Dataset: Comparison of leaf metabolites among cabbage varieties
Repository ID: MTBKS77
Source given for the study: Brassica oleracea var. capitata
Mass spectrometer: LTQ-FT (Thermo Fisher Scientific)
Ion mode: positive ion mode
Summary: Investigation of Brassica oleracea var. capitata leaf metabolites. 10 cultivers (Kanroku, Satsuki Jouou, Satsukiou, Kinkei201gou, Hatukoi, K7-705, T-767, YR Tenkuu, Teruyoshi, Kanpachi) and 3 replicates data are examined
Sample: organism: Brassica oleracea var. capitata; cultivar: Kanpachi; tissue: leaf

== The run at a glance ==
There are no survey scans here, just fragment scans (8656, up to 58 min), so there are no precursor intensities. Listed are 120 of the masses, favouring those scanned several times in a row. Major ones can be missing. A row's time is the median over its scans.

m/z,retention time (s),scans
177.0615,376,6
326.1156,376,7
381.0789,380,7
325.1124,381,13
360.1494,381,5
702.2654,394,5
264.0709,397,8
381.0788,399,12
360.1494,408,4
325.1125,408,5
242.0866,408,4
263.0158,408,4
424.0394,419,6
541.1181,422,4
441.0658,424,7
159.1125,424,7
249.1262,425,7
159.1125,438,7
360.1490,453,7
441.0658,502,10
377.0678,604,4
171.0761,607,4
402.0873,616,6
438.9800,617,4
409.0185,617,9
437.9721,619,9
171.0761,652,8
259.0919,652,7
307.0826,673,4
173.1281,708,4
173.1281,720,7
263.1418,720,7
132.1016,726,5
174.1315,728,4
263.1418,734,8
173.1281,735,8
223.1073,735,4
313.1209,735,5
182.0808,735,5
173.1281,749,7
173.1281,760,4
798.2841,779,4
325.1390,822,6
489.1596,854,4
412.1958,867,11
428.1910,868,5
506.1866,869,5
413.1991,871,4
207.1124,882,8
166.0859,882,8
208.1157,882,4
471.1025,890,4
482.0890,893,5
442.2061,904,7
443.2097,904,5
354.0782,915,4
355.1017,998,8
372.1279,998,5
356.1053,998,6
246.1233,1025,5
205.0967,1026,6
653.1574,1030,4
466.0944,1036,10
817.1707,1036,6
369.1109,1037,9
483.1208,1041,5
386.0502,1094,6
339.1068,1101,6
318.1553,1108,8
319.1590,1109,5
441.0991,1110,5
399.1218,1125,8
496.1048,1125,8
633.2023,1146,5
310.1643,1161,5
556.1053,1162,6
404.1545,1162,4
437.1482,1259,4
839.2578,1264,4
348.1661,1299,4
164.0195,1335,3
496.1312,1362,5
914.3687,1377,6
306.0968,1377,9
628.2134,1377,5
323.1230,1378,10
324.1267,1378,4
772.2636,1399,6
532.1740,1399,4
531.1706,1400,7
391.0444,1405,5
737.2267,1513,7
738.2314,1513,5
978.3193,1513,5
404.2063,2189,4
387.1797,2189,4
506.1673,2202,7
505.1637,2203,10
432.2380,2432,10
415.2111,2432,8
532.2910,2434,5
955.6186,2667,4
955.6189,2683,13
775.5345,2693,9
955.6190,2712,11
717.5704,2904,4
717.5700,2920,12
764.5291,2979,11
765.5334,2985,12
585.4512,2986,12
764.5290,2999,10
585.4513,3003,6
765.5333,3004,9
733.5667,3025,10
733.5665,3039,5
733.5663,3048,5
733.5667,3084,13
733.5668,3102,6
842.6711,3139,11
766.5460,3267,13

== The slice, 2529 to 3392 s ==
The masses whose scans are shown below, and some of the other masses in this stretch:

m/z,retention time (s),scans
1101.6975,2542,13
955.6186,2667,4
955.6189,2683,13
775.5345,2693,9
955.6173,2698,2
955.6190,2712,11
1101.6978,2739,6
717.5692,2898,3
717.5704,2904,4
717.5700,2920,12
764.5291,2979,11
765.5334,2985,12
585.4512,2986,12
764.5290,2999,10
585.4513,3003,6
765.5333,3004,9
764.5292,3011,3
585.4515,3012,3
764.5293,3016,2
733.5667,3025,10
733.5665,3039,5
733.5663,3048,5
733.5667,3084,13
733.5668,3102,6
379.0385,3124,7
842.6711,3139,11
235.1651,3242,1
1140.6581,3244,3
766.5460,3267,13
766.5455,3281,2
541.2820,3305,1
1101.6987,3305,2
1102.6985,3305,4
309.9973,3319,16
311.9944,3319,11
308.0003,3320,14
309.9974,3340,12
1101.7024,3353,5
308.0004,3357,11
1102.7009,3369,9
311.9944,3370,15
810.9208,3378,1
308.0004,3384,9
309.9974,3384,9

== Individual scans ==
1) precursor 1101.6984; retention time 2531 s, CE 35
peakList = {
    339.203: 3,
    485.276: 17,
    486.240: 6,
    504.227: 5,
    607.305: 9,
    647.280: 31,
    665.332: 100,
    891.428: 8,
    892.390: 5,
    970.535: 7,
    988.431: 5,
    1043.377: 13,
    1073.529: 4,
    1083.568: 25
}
[M+H]+ of C60H92N8O11; a weak lead is Aureobasidin A, CCC(C)C1NC(=O)C2CCCN2C(=O)C(Cc2ccccc2)N(C)C(=O)C(Cc2ccccc2)NC(=O)C(C(C)C)N(C)C(=O)C(C(C)CC)OC(=O)C(C(C)(C)O)N(C)C(=O)C(CC(C)C)NC(=O)C(C(C)C)N(C)C1=O or something close to it. This scan alone may not settle the call.

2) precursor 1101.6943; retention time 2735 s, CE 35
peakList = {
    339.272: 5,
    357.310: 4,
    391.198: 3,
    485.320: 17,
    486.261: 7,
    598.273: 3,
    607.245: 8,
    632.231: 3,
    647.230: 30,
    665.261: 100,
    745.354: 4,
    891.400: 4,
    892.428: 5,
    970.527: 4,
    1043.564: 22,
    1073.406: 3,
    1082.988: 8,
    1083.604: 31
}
[M+H]+ of C60H92N8O11; a weak lead is Aureobasidin A, CCC(C)C1NC(=O)C2CCCN2C(=O)C(Cc2ccccc2)N(C)C(=O)C(Cc2ccccc2)NC(=O)C(C(C)C)N(C)C(=O)C(C(C)CC)OC(=O)C(C(C)(C)O)N(C)C(=O)C(CC(C)C)NC(=O)C(C(C)C)N(C)C1=O or something close to it. This scan alone may not settle the call.

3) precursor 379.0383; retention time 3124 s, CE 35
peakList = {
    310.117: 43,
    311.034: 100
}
Reads as inorganic or metal-containing ion. This scan alone may not settle the call.

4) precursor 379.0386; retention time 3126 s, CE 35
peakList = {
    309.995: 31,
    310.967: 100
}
Reads as inorganic or metal-containing ion. This scan alone may not settle the call.

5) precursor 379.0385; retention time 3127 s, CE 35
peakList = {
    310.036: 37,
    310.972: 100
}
Reads as inorganic or metal-containing ion. This scan alone may not settle the call.

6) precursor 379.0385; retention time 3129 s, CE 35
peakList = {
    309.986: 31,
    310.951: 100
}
Reads as inorganic or metal-containing ion. This scan alone may not settle the call.

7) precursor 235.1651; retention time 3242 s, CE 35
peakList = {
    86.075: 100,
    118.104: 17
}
Ion formula C10H23N2O4+; adduct and structure open. This scan alone may not settle the call. Some main peaks are unassigned, so the spectrum may be mixed. The spectrum may be mixed.

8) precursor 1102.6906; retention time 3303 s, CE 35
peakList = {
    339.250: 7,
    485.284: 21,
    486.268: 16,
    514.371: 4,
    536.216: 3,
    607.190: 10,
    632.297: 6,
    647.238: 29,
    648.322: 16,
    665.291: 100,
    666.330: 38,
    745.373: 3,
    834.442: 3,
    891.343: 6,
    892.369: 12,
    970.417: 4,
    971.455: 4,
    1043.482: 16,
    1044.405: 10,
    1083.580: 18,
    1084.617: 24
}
[M+H]+ of C60H92N8O11; a weak lead is Aureobasidin A, CCC(C)C1NC(=O)C2CCCN2C(=O)C(Cc2ccccc2)N(C)C(=O)C(Cc2ccccc2)NC(=O)C(C(C)C)N(C)C(=O)C(C(C)CC)OC(=O)C(C(C)(C)O)N(C)C(=O)C(CC(C)C)NC(=O)C(C(C)C)N(C)C1=O or something close to it. The selected precursor is its M+1 isotope peak.

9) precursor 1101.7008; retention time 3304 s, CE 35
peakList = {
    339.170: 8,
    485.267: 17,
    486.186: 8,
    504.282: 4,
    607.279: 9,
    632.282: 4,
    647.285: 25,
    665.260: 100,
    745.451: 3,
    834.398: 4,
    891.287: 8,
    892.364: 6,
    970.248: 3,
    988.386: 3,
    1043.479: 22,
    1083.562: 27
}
[M+H]+ of C60H92N8O11; a weak lead is Aureobasidin A, CCC(C)C1NC(=O)C2CCCN2C(=O)C(Cc2ccccc2)N(C)C(=O)C(Cc2ccccc2)NC(=O)C(C(C)C)N(C)C(=O)C(C(C)CC)OC(=O)C(C(C)(C)O)N(C)C(=O)C(CC(C)C)NC(=O)C(C(C)C)N(C)C1=O or something close to it. This scan alone may not settle the call.

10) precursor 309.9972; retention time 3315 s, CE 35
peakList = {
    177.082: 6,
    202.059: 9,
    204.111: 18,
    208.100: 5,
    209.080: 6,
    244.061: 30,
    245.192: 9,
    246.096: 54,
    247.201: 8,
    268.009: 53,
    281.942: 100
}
Reads as inorganic or metal-containing ion. This scan alone may not settle the call.

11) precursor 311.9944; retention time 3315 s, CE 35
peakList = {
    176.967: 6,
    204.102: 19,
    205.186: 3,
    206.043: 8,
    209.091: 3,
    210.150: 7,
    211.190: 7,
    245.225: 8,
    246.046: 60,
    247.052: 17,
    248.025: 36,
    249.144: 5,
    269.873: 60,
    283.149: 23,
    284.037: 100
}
Reads as inorganic or metal-containing ion. This scan alone may not settle the call.

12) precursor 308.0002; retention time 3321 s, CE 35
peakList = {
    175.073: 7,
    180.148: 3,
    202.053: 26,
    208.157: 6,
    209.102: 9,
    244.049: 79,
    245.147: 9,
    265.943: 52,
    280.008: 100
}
Reads as inorganic or metal-containing ion. This scan alone may not settle the call.

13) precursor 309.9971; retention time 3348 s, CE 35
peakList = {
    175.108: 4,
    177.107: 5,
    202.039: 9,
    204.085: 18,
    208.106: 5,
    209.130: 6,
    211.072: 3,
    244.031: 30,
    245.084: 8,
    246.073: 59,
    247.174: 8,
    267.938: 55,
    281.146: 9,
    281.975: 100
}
Reads as inorganic or metal-containing ion. This scan alone may not settle the call.

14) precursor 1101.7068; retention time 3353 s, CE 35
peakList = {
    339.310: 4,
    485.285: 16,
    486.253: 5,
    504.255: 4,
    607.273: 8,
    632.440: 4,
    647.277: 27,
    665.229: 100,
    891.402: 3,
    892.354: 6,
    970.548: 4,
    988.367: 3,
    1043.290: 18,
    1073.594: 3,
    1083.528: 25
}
[M+H]+ of C60H92N8O11; a weak lead is Aureobasidin A, CCC(C)C1NC(=O)C2CCCN2C(=O)C(Cc2ccccc2)N(C)C(=O)C(Cc2ccccc2)NC(=O)C(C(C)C)N(C)C(=O)C(C(C)CC)OC(=O)C(C(C)(C)O)N(C)C(=O)C(CC(C)C)NC(=O)C(C(C)C)N(C)C1=O or something close to it. This scan alone may not settle the call.

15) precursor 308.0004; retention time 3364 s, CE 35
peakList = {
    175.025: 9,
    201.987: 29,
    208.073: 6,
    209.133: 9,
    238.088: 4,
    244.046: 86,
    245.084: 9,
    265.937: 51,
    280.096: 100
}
Reads as inorganic or metal-containing ion. This scan alone may not settle the call.

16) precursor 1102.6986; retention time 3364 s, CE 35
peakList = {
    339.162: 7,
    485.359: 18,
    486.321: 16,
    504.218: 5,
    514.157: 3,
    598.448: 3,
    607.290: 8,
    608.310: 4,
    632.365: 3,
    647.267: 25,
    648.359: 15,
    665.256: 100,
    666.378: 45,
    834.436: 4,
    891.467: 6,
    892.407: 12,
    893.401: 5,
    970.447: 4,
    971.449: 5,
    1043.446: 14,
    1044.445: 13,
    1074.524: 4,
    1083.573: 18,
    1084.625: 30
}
[M+H]+ of C60H92N8O11; a weak lead is Aureobasidin A, CCC(C)C1NC(=O)C2CCCN2C(=O)C(Cc2ccccc2)N(C)C(=O)C(Cc2ccccc2)NC(=O)C(C(C)C)N(C)C(=O)C(C(C)CC)OC(=O)C(C(C)(C)O)N(C)C(=O)C(CC(C)C)NC(=O)C(C(C)C)N(C)C1=O or something close to it. The selected precursor is its M+1 isotope peak.

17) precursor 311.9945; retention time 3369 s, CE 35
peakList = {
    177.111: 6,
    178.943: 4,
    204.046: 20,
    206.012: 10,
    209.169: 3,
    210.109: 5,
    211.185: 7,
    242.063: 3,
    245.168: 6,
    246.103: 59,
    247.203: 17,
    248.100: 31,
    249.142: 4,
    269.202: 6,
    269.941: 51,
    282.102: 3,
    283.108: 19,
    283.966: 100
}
Reads as inorganic or metal-containing ion. This scan alone may not settle the call.

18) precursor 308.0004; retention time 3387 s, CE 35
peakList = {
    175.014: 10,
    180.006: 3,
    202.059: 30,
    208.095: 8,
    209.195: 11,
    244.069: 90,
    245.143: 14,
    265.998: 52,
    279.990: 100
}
Reads as inorganic or metal-containing ion. This scan alone may not settle the call.

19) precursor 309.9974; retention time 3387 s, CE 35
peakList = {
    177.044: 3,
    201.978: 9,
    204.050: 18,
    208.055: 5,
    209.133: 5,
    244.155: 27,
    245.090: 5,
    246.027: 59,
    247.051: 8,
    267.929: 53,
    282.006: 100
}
Reads as inorganic or metal-containing ion. This scan alone may not settle the call.

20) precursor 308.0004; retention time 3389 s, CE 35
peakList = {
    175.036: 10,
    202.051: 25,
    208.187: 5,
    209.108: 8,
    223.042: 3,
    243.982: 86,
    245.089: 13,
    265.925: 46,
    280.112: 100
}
Reads as inorganic or metal-containing ion. This scan alone may not settle the call.

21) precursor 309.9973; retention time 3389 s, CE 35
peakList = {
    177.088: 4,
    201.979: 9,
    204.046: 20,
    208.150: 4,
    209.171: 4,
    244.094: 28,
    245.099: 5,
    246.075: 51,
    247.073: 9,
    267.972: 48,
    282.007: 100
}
Reads as inorganic or metal-containing ion. This scan alone may not settle the call.

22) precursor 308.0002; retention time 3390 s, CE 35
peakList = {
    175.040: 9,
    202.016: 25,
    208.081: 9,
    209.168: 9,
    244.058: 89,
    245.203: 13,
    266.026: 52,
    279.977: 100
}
Reads as inorganic or metal-containing ion. This scan alone may not settle the call.

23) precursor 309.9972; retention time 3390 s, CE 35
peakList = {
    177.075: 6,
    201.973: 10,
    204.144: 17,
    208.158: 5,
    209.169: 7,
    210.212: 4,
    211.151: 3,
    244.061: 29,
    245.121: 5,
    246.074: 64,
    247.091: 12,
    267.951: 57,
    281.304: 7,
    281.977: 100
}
Reads as inorganic or metal-containing ion. This scan alone may not settle the call.

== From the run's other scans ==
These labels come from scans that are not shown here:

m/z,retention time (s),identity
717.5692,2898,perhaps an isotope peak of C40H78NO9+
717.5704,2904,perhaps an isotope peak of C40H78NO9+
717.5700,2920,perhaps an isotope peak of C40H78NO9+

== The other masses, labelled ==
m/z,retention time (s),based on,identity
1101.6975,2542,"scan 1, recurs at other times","tentatively Aureobasidin A or an isomer, C60H92N8O11 [M+H]+ (perhaps background, or a peak's tail)"
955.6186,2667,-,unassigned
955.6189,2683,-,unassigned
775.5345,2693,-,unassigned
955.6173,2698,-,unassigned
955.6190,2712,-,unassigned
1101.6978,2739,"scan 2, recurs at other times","tentatively Aureobasidin A or an isomer, C60H92N8O11 [M+H]+ (perhaps background, or a peak's tail)"
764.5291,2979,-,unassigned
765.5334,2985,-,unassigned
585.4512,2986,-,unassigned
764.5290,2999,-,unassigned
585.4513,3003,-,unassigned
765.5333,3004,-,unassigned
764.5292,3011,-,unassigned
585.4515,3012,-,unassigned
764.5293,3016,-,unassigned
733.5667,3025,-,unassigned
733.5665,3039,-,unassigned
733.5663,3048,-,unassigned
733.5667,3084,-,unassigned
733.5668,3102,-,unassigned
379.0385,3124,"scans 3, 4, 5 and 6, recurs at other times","probably an inorganic or metal-containing ion (perhaps background, or a peak's tail)"
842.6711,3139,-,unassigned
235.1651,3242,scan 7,probably C10H23N2O4+ (the spectrum may be mixed)
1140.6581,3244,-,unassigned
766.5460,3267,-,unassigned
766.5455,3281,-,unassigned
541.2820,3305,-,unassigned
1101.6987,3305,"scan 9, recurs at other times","tentatively Aureobasidin A or an isomer, C60H92N8O11 [M+H]+ (perhaps background, or a peak's tail)"
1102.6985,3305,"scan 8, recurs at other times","perhaps an isotope peak of C60H93N8O11+ (perhaps background, or a peak's tail)"
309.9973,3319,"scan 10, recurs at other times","probably an inorganic or metal-containing ion (perhaps background, or a peak's tail)"
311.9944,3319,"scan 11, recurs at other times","probably an inorganic or metal-containing ion (perhaps background, or a peak's tail)"
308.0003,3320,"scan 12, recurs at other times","probably an inorganic or metal-containing ion (perhaps background, or a peak's tail)"
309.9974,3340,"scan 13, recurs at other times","probably an inorganic or metal-containing ion (perhaps background, or a peak's tail)"
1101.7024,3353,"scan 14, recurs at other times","tentatively Aureobasidin A or an isomer, C60H92N8O11 [M+H]+ (perhaps background, or a peak's tail)"
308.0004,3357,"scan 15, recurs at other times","probably an inorganic or metal-containing ion (perhaps background, or a peak's tail)"
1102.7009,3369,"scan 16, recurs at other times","perhaps an isotope peak of C60H93N8O11+ (perhaps background, or a peak's tail)"
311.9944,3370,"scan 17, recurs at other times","probably an inorganic or metal-containing ion (perhaps background, or a peak's tail)"
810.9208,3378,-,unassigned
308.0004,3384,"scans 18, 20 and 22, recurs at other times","probably an inorganic or metal-containing ion (perhaps background, or a peak's tail)"
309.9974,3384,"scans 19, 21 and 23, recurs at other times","probably an inorganic or metal-containing ion (perhaps background, or a peak's tail)"